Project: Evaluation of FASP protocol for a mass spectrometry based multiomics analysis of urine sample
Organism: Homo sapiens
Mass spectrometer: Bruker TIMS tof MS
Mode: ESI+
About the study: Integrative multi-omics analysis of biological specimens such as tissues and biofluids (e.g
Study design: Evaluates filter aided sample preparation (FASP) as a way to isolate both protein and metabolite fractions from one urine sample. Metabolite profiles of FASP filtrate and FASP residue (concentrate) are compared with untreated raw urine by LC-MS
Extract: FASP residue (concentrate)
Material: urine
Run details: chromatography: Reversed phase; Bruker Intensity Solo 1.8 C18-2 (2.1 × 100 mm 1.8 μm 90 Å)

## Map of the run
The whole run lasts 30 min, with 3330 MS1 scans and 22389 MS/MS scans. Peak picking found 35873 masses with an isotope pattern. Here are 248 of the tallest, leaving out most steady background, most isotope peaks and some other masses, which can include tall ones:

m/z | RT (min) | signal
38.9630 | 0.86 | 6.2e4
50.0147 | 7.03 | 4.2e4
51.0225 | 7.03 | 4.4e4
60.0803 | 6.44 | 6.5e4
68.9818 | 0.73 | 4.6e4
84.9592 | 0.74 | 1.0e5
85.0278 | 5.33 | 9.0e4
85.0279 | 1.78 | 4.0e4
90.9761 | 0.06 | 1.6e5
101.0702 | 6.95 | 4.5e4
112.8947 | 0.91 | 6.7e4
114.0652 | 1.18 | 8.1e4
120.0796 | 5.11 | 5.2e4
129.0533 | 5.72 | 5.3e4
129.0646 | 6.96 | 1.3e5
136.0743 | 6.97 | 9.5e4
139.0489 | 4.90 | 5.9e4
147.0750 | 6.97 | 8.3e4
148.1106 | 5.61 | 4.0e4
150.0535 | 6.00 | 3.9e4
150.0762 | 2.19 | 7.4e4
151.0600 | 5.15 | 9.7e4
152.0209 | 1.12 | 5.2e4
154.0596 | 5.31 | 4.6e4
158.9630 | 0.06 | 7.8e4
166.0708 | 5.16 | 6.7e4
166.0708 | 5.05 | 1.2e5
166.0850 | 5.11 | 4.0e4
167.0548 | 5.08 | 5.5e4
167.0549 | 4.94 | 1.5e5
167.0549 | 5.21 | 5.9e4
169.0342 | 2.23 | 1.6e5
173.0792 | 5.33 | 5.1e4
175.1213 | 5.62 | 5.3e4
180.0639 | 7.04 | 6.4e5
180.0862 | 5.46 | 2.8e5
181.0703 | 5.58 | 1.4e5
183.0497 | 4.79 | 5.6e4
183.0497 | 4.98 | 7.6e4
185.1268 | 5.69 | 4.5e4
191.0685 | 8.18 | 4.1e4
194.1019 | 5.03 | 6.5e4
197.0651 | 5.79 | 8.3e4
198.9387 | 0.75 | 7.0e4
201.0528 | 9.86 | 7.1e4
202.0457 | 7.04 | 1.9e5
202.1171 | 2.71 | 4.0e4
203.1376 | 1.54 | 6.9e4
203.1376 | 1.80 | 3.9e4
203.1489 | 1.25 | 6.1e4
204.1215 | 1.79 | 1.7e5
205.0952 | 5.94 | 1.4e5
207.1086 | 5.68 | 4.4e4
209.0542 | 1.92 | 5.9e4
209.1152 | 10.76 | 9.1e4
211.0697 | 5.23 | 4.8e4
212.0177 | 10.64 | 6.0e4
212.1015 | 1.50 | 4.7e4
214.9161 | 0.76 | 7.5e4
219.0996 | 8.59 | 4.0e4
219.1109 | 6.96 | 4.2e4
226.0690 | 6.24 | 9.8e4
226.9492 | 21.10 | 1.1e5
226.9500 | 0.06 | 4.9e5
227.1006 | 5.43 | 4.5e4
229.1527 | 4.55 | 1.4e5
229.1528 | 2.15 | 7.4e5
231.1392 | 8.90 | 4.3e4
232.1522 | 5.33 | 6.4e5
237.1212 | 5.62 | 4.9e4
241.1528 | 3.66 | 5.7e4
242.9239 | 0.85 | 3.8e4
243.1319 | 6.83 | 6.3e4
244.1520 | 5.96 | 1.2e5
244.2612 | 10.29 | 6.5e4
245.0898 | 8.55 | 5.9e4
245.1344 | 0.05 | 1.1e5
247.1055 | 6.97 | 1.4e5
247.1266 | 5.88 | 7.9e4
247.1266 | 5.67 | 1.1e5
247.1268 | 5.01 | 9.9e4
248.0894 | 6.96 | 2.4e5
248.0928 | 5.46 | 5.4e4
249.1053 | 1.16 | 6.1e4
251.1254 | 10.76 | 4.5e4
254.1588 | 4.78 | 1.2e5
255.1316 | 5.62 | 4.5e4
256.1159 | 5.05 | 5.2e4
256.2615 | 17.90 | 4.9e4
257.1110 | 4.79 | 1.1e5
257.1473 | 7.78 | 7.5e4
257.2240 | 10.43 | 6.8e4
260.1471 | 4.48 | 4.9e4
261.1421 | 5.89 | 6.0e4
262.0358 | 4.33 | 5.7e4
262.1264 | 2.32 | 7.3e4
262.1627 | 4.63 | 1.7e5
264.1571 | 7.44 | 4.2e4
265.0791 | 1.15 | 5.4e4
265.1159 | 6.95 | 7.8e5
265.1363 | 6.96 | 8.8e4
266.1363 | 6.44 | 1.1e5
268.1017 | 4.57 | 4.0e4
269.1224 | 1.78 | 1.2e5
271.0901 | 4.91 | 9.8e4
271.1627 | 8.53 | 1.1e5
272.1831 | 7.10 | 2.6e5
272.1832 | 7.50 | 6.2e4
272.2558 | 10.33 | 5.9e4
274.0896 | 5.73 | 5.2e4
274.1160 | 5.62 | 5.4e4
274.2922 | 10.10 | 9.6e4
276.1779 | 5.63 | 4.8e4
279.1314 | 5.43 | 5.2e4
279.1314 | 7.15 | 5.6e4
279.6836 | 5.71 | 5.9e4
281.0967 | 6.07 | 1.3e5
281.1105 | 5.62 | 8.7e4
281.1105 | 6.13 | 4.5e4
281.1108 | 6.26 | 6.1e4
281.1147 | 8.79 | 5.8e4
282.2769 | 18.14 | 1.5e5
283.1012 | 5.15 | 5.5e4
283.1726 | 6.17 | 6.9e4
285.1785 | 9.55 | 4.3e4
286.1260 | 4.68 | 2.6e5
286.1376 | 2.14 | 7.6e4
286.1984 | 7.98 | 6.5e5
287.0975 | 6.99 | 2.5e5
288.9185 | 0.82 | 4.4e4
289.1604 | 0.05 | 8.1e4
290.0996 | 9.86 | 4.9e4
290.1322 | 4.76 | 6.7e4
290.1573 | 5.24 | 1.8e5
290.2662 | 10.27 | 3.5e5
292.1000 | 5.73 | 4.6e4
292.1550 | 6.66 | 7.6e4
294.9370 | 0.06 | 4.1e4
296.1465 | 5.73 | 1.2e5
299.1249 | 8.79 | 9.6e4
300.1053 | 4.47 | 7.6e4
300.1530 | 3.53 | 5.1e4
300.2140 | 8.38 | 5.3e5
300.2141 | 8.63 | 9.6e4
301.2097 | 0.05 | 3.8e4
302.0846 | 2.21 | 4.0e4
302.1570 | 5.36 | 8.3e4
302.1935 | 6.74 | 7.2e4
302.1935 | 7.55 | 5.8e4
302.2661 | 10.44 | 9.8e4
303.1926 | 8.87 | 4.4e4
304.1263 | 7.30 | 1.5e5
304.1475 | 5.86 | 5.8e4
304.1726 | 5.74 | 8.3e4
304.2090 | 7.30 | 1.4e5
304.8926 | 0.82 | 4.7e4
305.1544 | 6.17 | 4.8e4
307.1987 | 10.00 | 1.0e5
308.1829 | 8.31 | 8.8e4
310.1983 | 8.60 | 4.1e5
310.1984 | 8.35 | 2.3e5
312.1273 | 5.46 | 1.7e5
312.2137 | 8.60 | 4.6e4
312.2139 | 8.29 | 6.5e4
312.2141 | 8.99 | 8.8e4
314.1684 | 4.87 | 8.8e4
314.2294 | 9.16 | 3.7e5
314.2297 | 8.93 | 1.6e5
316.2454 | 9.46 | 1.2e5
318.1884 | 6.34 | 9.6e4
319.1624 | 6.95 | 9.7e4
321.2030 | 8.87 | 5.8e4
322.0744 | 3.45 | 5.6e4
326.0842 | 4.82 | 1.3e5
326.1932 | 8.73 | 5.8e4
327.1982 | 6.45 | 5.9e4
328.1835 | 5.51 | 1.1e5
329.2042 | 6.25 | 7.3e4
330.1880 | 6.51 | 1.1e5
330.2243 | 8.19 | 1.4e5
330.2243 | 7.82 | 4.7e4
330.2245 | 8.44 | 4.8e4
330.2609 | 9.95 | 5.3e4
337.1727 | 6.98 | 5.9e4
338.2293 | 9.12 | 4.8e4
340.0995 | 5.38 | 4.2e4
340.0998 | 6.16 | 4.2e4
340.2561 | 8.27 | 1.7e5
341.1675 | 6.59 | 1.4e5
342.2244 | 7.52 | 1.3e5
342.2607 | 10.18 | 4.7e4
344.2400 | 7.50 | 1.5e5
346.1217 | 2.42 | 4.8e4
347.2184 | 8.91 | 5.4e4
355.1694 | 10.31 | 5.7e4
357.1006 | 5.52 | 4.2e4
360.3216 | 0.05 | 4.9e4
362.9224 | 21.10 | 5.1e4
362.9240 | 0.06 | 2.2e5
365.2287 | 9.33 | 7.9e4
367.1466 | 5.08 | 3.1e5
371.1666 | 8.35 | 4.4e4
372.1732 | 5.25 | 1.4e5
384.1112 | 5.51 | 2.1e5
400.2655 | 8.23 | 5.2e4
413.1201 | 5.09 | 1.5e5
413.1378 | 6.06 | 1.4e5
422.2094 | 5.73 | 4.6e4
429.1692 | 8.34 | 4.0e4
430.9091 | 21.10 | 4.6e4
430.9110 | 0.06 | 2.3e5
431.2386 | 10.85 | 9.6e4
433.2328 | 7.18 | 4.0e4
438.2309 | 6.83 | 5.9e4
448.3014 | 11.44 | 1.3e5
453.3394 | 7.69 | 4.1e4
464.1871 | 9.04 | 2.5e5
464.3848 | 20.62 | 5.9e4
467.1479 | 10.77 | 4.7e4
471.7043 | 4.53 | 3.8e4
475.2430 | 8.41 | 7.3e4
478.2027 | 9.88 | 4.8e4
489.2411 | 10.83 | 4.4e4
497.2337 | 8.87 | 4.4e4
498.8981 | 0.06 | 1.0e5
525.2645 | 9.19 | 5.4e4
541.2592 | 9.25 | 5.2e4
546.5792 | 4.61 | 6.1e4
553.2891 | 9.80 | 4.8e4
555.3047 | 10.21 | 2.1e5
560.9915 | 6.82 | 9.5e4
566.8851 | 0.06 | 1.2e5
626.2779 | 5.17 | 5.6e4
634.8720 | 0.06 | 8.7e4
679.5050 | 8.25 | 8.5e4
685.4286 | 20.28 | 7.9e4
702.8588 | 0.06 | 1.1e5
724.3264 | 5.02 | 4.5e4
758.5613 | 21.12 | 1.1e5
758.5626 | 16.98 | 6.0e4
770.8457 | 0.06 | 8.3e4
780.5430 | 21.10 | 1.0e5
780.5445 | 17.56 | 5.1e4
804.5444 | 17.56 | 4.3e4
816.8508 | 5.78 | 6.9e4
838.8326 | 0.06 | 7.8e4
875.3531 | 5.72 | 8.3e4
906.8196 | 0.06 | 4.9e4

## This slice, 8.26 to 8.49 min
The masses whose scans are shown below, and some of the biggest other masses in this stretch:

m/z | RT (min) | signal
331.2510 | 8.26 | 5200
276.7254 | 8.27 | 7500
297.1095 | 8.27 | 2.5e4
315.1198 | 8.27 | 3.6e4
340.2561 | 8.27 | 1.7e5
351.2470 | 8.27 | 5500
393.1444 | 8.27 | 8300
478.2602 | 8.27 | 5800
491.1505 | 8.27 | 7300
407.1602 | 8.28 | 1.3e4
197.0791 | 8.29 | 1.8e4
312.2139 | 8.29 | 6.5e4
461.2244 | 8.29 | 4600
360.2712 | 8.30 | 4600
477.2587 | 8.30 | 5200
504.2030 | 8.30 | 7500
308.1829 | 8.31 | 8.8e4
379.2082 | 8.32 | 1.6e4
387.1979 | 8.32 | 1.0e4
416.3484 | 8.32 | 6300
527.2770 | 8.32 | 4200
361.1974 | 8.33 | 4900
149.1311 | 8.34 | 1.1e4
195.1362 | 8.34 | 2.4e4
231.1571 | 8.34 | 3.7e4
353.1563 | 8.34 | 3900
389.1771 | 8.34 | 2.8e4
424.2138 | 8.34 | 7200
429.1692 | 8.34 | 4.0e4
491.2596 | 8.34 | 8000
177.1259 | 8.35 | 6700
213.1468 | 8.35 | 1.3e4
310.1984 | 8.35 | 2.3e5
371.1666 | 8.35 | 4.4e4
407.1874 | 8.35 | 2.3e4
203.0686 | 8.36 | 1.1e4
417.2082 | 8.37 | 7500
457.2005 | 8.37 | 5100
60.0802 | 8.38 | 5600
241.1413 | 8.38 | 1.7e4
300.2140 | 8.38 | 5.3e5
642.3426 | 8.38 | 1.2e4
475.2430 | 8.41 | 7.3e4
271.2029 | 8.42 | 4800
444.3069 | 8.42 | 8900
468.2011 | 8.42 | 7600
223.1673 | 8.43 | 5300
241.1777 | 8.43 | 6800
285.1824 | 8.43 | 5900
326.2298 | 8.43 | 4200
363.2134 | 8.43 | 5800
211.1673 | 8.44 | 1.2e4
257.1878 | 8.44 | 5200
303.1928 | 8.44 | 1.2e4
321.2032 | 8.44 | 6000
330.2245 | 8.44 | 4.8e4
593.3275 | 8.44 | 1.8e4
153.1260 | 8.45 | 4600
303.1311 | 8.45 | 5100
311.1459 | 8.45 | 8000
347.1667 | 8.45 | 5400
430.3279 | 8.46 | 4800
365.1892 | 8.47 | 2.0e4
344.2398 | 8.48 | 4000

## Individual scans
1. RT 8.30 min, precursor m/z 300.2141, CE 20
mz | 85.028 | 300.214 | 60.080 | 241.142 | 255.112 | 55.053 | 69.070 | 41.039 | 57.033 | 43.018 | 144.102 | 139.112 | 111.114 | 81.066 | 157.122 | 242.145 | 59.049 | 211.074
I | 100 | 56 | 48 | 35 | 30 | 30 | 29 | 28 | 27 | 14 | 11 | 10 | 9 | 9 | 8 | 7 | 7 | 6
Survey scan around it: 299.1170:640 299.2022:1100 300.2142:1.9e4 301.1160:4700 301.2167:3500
Lipid: CAR 9:1 (C16H29NO4, [M+H]+).
Fragment ions: m/z 41.039 C3H5+; m/z 43.018 C2H3O+; m/z 55.053 C4H7+; m/z 57.033 C3H5O+; m/z 59.049 C3H7O+; m/z 60.080 C3H10N+; m/z 69.070 C5H9+; m/z 85.028 C4H5O2+; m/z 139.112 C9H15O+; m/z 157.122 C9H17O2+; m/z 241.142 C13H21O4+ (C3H9N lost); m/z 300.214 precursor

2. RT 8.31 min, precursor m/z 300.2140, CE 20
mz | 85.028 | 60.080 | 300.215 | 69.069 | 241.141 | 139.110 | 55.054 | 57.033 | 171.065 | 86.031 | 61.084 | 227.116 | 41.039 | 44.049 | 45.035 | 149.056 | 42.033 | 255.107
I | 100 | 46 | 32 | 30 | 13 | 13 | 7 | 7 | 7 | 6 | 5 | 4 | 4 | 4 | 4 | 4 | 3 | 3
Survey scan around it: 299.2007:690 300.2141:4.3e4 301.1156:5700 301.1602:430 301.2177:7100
acylcarnitine; CAR 9:1; C16H29NO4; [M+H]+.
Fragment ions: m/z 41.039 C3H5+; m/z 55.054 C4H7+; m/z 57.033 C3H5O+; m/z 60.080 C3H10N+; m/z 69.069 C5H9+; m/z 85.028 C4H5O2+; m/z 139.110 C9H15O+; m/z 241.141 C13H21O4+ (C3H9N lost); m/z 300.215 precursor

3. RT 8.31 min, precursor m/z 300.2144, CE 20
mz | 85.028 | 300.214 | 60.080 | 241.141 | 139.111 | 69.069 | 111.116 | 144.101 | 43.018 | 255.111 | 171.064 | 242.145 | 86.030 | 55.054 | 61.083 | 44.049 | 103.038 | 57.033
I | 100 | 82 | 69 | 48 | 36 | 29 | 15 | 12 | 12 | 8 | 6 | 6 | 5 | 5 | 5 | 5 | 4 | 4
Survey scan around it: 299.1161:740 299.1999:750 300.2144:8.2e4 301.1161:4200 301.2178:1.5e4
CAR 9:1, C16H29NO4, [M+H]+; acylcarnitine by its class-specific fragments.
Fragment ions: m/z 43.018 C2H3O+; m/z 44.049 C2H6N+; m/z 55.054 C4H7+; m/z 60.080 C3H10N+; m/z 69.069 C5H9+; m/z 85.028 C4H5O2+; m/z 111.116 C8H15+; m/z 139.111 C9H15O+; m/z 144.101 C7H14NO2+; m/z 171.064 C8H11O4+; m/z 241.141 C13H21O4+ (C3H9N lost); m/z 300.214 precursor

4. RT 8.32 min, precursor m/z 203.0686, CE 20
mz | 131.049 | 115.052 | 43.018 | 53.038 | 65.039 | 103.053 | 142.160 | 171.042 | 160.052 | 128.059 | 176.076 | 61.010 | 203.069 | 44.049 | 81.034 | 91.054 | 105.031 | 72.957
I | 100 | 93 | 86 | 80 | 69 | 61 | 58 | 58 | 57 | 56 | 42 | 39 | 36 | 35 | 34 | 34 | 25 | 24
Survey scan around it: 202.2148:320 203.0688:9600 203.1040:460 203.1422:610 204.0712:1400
Composition C12H11O3+; not identified further. A better scan would help confirm this.

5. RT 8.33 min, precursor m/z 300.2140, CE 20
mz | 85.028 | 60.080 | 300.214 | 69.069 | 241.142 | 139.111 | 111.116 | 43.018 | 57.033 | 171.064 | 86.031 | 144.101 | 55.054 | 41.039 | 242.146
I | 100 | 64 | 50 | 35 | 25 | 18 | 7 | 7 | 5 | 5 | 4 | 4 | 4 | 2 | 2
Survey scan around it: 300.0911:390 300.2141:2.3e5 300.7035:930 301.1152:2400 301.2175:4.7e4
Level 3: CAR 9:1 | C16H29NO4 | [M+H]+.
Fragment ions: m/z 43.018 C2H3O+; m/z 57.033 C3H5O+; m/z 60.080 C3H10N+; m/z 69.069 C5H9+; m/z 85.028 C4H5O2+; m/z 111.116 C8H15+; m/z 139.111 C9H15O+; m/z 144.101 C7H14NO2+; m/z 171.064 C8H11O4+; m/z 241.142 C13H21O4+ (C3H9N lost); m/z 300.214 precursor

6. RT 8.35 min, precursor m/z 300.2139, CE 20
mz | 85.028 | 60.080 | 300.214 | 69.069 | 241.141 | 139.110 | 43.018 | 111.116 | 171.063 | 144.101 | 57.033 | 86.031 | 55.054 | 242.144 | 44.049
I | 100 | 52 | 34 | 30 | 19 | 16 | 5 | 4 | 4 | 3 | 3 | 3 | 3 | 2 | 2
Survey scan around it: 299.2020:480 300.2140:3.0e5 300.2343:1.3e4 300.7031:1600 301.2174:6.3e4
CAR 9:1, C16H29NO4, [M+H]+; acylcarnitine by its class-specific fragments.
Fragment ions: m/z 43.018 C2H3O+; m/z 60.080 C3H10N+; m/z 69.069 C5H9+; m/z 85.028 C4H5O2+; m/z 111.116 C8H15+; m/z 139.110 C9H15O+; m/z 241.141 C13H21O4+ (C3H9N lost); m/z 300.214 precursor

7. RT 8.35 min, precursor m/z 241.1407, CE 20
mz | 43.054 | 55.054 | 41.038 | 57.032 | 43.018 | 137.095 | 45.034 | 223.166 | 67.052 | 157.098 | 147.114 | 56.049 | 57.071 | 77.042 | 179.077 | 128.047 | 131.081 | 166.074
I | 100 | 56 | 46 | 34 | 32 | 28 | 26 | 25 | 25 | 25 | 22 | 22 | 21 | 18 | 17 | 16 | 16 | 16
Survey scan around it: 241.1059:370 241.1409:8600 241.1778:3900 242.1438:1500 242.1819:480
Elutes with scan 1, whose fragments include this mass, so it may be a piece formed before the scan. From this scan alone: Composition C13H21O4+; not identified further. Possibly formed in the source.
Fragment ions: m/z 41.038 C3H5+; m/z 43.018 C2H3O+; m/z 43.054 C3H7+; m/z 45.034 C2H5O+; m/z 55.054 C4H7+; m/z 57.032 C3H5O+; m/z 137.095 C9H13O+

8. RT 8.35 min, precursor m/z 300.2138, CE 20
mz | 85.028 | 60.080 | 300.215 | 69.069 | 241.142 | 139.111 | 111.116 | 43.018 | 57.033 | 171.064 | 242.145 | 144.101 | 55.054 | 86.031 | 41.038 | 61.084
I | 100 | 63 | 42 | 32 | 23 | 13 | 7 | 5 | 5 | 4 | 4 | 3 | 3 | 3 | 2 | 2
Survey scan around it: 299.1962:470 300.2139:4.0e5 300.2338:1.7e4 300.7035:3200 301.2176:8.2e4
CAR 9:1, C16H29NO4, [M+H]+; acylcarnitine by its class-specific fragments.
Fragment ions: m/z 43.018 C2H3O+; m/z 57.033 C3H5O+; m/z 60.080 C3H10N+; m/z 69.069 C5H9+; m/z 85.028 C4H5O2+; m/z 111.116 C8H15+; m/z 139.111 C9H15O+; m/z 171.064 C8H11O4+; m/z 241.142 C13H21O4+ (C3H9N lost); m/z 300.215 precursor

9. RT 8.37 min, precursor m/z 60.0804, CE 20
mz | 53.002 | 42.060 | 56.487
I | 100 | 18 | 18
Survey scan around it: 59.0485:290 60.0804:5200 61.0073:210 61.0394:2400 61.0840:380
Best ion formula, uncertain: C3H10N+. Possibly formed in the source. Much of the strong signal is not assigned to this ion.

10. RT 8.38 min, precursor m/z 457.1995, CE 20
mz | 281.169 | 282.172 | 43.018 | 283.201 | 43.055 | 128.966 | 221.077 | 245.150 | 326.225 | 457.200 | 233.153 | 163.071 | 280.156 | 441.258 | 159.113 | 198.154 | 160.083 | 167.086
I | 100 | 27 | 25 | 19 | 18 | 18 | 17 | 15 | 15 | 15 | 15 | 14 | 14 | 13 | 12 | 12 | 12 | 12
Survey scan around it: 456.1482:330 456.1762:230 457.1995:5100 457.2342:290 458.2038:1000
Losses from the precursor: C6H8O6 to 281.169. By mass alone: 43.018 C2H3O+.

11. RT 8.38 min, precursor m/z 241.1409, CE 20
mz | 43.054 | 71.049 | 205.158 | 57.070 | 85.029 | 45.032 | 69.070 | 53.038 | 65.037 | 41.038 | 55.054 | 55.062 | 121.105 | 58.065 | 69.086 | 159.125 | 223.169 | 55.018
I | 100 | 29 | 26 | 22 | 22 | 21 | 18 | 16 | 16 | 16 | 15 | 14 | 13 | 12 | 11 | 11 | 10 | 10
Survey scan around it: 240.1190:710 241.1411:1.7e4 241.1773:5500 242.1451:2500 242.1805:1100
Elutes with scan 1, whose fragments include this mass, so it may be a piece broken off in the ion source. Without that clue: Best ion formula, uncertain: C13H21O4+. Possibly formed in the source.
Fragment ions: m/z 41.038 C3H5+; m/z 43.054 C3H7+; m/z 45.032 C2H5O+; m/z 53.038 C4H5+; m/z 55.018 C3H3O+; m/z 55.054 C4H7+; m/z 57.070 C4H9+; m/z 65.037 C5H5+; m/z 69.070 C5H9+; m/z 71.049 C4H7O+; m/z 85.029 C4H5O2+

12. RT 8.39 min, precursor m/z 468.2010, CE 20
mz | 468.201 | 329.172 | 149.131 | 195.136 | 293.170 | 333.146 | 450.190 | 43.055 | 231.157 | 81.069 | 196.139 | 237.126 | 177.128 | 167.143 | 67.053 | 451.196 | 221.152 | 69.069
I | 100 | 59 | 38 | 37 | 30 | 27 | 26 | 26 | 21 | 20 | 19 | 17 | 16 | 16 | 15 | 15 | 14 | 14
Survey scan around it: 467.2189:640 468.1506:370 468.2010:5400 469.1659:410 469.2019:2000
By mass alone: 149.131 C11H17+, 69.069 C5H9+.

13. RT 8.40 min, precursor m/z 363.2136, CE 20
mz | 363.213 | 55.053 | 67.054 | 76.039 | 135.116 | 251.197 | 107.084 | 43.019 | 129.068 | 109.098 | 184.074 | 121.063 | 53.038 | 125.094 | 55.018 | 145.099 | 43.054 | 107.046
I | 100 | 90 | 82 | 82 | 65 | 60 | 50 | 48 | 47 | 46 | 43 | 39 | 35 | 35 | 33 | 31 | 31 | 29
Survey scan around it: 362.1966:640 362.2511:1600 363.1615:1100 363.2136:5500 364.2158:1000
By mass alone: 135.116 C10H15+, 121.063 C8H9O+, 76.039 C2H6NO2+, 67.054 C5H7+, 55.053 C4H7+, 55.018 C3H3O+, 43.054 C3H7+.

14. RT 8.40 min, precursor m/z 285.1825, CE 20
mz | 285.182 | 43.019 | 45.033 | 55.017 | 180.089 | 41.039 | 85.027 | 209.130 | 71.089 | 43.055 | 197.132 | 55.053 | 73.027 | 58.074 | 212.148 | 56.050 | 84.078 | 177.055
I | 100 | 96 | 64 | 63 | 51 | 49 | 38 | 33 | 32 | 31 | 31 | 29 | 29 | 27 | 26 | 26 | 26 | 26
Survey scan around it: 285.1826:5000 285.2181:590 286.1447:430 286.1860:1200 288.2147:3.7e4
Best ion formula, uncertain: C19H25O2+.

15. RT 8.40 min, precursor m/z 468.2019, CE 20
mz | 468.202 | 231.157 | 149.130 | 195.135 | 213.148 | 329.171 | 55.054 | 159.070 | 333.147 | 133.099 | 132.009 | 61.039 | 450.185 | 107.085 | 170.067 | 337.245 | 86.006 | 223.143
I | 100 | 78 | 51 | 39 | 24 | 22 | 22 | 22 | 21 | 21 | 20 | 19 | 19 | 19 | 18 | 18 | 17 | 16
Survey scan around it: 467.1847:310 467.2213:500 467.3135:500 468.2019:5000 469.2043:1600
By mass alone: 107.085 C8H11+, 55.054 C4H7+.

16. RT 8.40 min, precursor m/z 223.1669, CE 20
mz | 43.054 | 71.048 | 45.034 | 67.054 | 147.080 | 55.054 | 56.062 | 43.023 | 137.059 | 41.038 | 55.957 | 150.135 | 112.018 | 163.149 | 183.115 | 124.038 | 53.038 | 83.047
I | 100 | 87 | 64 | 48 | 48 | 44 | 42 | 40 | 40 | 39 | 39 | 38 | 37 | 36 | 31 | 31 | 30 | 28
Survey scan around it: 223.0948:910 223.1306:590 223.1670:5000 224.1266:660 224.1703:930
Composition C14H23O2+; not identified further.
Fragment ions: m/z 41.038 C3H5+; m/z 43.054 C3H7+; m/z 45.034 C2H5O+; m/z 53.038 C4H5+; m/z 55.054 C4H7+; m/z 67.054 C5H7+; m/z 71.048 C4H7O+; m/z 137.059 C8H9O2+ (C6H14 lost)

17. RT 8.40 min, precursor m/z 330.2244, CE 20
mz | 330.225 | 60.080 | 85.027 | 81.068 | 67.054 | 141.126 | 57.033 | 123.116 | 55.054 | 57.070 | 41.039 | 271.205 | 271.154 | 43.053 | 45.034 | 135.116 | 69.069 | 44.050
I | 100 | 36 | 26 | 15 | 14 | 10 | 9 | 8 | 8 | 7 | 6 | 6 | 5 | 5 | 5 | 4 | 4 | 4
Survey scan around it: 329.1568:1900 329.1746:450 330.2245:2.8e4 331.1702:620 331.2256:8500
Level 3: CAR 10:1;O | C17H31NO5 | [M+H]+.
Fragment ions: m/z 41.039 C3H5+; m/z 43.053 C3H7+; m/z 44.050 C2H6N+; m/z 45.034 C2H5O+; m/z 55.054 C4H7+; m/z 57.033 C3H5O+; m/z 57.070 C4H9+; m/z 60.080 C3H10N+; m/z 67.054 C5H7+; m/z 69.069 C5H9+; m/z 81.068 C6H9+; m/z 85.027 C4H5O2+; m/z 123.116 C9H15+; m/z 135.116 C10H15+; m/z 141.126 C9H17O+; m/z 330.225 precursor

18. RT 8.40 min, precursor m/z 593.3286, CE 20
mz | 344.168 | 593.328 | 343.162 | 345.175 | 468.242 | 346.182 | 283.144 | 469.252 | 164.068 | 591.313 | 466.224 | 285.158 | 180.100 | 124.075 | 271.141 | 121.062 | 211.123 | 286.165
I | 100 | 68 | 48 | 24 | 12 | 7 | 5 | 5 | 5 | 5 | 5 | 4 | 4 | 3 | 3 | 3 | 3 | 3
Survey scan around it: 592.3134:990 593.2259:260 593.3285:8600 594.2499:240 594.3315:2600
C33H45N4O6+; most likely C33H44N4O6 as [M+H]+. No structure assigned.

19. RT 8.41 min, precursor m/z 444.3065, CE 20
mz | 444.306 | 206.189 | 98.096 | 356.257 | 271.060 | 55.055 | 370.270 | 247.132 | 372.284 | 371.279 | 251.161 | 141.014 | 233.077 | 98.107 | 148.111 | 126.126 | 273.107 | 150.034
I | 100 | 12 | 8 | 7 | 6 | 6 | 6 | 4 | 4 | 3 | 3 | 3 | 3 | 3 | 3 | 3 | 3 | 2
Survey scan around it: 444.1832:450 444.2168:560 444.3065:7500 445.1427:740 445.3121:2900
Best ion formula, uncertain: C27H42NO4+.

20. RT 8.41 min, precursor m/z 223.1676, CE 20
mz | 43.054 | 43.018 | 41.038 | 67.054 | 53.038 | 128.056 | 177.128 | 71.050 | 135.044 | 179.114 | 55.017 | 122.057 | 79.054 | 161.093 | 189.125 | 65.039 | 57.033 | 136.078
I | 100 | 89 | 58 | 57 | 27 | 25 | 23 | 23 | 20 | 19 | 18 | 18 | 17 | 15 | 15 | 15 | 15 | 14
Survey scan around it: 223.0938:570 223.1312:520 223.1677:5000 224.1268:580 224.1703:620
Best ion formula, uncertain: C14H23O2+.
Fragment ions: m/z 41.038 C3H5+; m/z 43.018 C2H3O+; m/z 43.054 C3H7+; m/z 53.038 C4H5+; m/z 55.017 C3H3O+; m/z 57.033 C3H5O+; m/z 65.039 C5H5+; m/z 67.054 C5H7+; m/z 79.054 C6H7+

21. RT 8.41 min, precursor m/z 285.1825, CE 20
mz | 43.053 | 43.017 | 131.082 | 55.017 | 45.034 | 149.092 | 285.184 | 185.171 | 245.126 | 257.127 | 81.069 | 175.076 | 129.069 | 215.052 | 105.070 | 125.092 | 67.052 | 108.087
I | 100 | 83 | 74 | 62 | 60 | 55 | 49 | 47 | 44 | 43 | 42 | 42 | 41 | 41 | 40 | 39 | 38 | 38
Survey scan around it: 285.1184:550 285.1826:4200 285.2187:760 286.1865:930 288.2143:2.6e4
Best ion formula, uncertain: C19H25O2+. Much of the strong signal is not assigned to this ion.

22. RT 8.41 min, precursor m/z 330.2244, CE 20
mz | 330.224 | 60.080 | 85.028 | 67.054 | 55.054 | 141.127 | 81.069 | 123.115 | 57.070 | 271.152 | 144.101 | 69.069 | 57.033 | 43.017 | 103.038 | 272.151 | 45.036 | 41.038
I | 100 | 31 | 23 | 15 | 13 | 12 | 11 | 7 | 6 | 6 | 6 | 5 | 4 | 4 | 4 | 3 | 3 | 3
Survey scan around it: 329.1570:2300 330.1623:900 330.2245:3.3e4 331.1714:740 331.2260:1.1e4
CAR 10:1;O, C17H31NO5, [M+H]+; acylcarnitine by its class-specific fragments.
Fragment ions: m/z 41.038 C3H5+; m/z 43.017 C2H3O+; m/z 55.054 C4H7+; m/z 57.033 C3H5O+; m/z 57.070 C4H9+; m/z 60.080 C3H10N+; m/z 67.054 C5H7+; m/z 69.069 C5H9+; m/z 81.069 C6H9+; m/z 85.028 C4H5O2+; m/z 103.038 C4H7O3+; m/z 123.115 C9H15+; m/z 141.127 C9H17O+; m/z 144.101 C7H14NO2+; m/z 271.152 C14H23O5+ (C3H9N lost); m/z 330.224 precursor

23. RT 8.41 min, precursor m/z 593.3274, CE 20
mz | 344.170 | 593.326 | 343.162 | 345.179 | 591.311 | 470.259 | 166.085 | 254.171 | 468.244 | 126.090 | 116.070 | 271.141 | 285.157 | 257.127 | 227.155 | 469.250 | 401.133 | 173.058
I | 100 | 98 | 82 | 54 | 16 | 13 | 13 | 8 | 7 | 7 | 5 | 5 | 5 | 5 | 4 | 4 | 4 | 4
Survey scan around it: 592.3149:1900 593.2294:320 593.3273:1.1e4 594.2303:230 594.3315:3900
C33H45N4O6+; most likely C33H44N4O6 as [M+H]+. No structure assigned. Class: Tetrapyrroles and derivatives.
Fragment ions: m/z 116.070 C5H10NO2+; m/z 126.090 C7H12NO+; m/z 166.085 C9H12NO2+; m/z 257.127 C15H17N2O2+; m/z 343.162 C19H23N2O4+; m/z 344.170 C19H24N2O4+•; m/z 345.179 C19H25N2O4+; m/z 593.326 precursor
Chance of each structure for C33H44N4O6 [M+H]+: 12% CCC1=C(C)C(=O)NC1CC1=NC(=Cc2[nH]c(CC3NC(=O)C(CC)C3C)c(C)c2CCC(=O)O)C(CCC(=O)O)=C1C (in silico); 4% CCC=C(C)C(Cc1[nH]c(C=C2N=C(CC3NC(=O)C(C)=C3CC)C(C)=C2CCC(=O)O)c(CCC(=O)O)c1C)NC=O; 84% other

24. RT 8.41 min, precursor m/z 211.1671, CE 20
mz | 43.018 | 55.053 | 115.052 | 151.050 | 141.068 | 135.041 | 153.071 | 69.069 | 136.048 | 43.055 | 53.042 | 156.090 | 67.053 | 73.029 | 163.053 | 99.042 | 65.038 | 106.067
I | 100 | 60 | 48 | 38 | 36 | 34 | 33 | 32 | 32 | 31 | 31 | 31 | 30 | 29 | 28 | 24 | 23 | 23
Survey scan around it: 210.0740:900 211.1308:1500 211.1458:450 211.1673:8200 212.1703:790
Composition C13H23O2+; not identified further. Much of the strong signal is not assigned to this ion.

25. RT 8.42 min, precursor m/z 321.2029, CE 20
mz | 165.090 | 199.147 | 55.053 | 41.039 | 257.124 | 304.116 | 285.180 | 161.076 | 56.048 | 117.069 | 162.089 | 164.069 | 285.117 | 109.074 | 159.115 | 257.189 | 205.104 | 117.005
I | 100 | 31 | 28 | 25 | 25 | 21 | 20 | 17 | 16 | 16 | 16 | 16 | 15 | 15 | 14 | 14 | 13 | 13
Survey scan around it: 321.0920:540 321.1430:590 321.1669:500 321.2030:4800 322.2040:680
Best ion formula, uncertain: C19H29O4+.

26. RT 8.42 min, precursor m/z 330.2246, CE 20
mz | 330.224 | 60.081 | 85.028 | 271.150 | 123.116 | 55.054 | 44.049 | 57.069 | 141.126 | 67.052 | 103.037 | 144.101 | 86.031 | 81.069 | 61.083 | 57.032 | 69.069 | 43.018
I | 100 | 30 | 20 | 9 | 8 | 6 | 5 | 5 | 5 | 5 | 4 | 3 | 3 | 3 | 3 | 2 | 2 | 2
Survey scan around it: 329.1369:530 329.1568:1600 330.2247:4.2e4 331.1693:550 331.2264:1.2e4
acylcarnitine; CAR 10:1;O; C17H31NO5; [M+H]+.
Fragment ions: m/z 43.018 C2H3O+; m/z 44.049 C2H6N+; m/z 55.054 C4H7+; m/z 57.032 C3H5O+; m/z 57.069 C4H9+; m/z 60.081 C3H10N+; m/z 69.069 C5H9+; m/z 81.069 C6H9+; m/z 85.028 C4H5O2+; m/z 103.037 C4H7O3+; m/z 123.116 C9H15+; m/z 141.126 C9H17O+; m/z 144.101 C7H14NO2+; m/z 330.224 precursor

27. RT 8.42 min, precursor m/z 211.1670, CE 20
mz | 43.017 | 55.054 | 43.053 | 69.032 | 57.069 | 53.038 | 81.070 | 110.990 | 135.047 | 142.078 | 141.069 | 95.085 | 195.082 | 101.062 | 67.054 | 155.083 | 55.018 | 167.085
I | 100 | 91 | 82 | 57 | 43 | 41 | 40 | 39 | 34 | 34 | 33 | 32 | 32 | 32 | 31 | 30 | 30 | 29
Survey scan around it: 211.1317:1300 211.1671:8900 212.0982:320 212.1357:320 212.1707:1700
Composition C13H23O2+; not identified further.
Fragment ions: m/z 43.017 C2H3O+; m/z 43.053 C3H7+; m/z 53.038 C4H5+; m/z 55.018 C3H3O+; m/z 55.054 C4H7+; m/z 57.069 C4H9+; m/z 67.054 C5H7+; m/z 69.032 C4H5O+; m/z 81.070 C6H9+; m/z 95.085 C7H11+
Chance of each structure for C13H22O2 [M+H]+: 18% 1,5-Dimethyl-1-vinylhex-4-enyl propionate, C=CC(C)(CCC=C(C)C)OC(=O)CC; 5% Neryl propionate, CCC(=O)OCC=C(C)CCC=C(C)C; 77% other

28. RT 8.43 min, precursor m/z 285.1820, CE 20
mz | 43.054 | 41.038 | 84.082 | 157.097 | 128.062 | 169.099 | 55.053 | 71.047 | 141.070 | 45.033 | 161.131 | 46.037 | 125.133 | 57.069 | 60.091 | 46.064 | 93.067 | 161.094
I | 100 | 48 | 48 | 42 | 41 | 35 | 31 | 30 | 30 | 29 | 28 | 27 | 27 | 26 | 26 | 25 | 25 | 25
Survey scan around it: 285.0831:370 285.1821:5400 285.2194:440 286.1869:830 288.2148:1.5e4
By mass alone: 161.131 C12H17+, 57.069 C4H9+, 55.053 C4H7+, 46.064 C2H8N+, 45.033 C2H5O+, 43.054 C3H7+, 41.038 C3H5+.

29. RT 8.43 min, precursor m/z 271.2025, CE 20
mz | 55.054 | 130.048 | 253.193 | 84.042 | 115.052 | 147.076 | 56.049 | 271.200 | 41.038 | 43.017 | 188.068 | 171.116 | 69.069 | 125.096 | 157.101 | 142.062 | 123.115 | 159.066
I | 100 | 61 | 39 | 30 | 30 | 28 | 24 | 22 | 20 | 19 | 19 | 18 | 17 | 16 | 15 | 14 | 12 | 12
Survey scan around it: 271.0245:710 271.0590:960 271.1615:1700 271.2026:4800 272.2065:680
Losses from the precursor: H2O to 253.193. By mass alone: 125.096 C8H13O+, 69.069 C5H9+, 56.049 C3H6N+, 55.054 C4H7+, 43.017 C2H3O+, 41.038 C3H5+. The spectrum may be mixed.

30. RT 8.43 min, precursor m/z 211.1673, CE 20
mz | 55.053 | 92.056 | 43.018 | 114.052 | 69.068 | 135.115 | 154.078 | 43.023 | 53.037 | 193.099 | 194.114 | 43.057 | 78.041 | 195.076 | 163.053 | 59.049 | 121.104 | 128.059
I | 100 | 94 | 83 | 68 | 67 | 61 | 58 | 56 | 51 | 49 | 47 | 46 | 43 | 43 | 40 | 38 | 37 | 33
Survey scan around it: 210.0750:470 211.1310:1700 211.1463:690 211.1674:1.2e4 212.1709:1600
Composition C13H23O2+; not identified further. Much of the strong signal is not assigned to this ion.

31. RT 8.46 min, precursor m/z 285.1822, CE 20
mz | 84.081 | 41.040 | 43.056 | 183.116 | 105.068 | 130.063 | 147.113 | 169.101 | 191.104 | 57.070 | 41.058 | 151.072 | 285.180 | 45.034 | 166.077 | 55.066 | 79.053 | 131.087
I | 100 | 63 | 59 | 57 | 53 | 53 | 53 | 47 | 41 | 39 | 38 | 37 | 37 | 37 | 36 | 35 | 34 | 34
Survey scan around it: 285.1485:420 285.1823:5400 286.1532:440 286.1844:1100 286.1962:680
By mass alone: 57.070 C4H9+, 45.034 C2H5O+.

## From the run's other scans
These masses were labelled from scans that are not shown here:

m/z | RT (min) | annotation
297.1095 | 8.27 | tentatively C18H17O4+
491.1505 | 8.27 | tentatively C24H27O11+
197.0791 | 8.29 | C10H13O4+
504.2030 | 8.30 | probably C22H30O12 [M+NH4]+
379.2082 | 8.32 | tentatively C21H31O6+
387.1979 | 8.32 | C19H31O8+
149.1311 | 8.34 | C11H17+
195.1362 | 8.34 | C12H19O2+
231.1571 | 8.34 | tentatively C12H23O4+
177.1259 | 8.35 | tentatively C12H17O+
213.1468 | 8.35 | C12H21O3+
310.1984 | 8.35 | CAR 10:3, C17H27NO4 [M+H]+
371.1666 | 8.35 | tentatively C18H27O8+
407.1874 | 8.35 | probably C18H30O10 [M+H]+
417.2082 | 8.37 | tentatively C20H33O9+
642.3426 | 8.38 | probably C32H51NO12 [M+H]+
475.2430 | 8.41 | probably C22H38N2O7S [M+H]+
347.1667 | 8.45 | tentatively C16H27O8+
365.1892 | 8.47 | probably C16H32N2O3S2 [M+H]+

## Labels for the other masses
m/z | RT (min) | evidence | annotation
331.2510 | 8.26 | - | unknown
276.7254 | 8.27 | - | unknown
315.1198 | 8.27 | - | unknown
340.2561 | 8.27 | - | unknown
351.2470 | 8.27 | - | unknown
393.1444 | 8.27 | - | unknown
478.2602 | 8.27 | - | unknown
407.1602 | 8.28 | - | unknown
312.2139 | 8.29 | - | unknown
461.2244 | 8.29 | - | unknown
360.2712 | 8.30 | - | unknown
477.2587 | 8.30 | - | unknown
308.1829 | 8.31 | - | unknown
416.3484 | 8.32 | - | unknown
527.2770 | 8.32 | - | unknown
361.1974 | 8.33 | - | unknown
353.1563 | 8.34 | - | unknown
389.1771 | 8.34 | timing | probably [M+H-H2O]+ of the molecule that gives 407.1874 (C18H30O10)
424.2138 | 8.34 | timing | probably [M+NH4]+ of the molecule that gives 407.1874 (C18H30O10)
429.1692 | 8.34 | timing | probably [M+Na]+ of the molecule that gives 407.1874 (C18H30O10)
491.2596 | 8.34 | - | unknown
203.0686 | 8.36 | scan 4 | probably C12H11O3+
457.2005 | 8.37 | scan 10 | unknown
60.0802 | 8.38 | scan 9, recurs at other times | tentatively C3H10N+ (the spectrum may be mixed) (perhaps background, or a peak's tail)
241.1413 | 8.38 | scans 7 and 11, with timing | C13H21O4+, probably an in-source fragment of the molecule that gives 300.2140 (CAR 9:1)
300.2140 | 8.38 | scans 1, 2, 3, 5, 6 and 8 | CAR 9:1, C16H29NO4 [M+H]+
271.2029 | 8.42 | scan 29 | unknown
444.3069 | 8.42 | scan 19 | tentatively C27H42NO4+
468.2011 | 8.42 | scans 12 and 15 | unknown
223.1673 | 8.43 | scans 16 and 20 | C14H23O2+
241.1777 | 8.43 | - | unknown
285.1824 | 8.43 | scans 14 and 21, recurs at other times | tentatively C19H25O2+ (perhaps background, or a peak's tail)
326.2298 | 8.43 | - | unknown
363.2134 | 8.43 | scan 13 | unknown
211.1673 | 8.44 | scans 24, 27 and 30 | probably C13H23O2+ (the spectrum may be mixed)
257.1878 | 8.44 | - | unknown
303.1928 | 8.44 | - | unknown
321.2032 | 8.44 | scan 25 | tentatively C19H29O4+
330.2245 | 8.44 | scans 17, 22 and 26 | CAR 10:1;O, C17H31NO5 [M+H]+
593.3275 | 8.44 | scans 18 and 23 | probably C33H44N4O6 [M+H]+
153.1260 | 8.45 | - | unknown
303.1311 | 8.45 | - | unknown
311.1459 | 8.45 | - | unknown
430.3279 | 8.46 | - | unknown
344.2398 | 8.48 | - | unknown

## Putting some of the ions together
- At 8.35 min, 4 masses probably come from one molecule, C18H30O10: 407.1874 [M+H]+, 429.1692 [M+Na]+, 424.2138 [M+NH4]+ and 389.1771 [M+H-H2O]+.
- At 8.38 min, 2 masses probably come from one molecule, CAR 9:1 (C16H29NO4): 300.2140 [M+H]+ and 241.1413 fragment.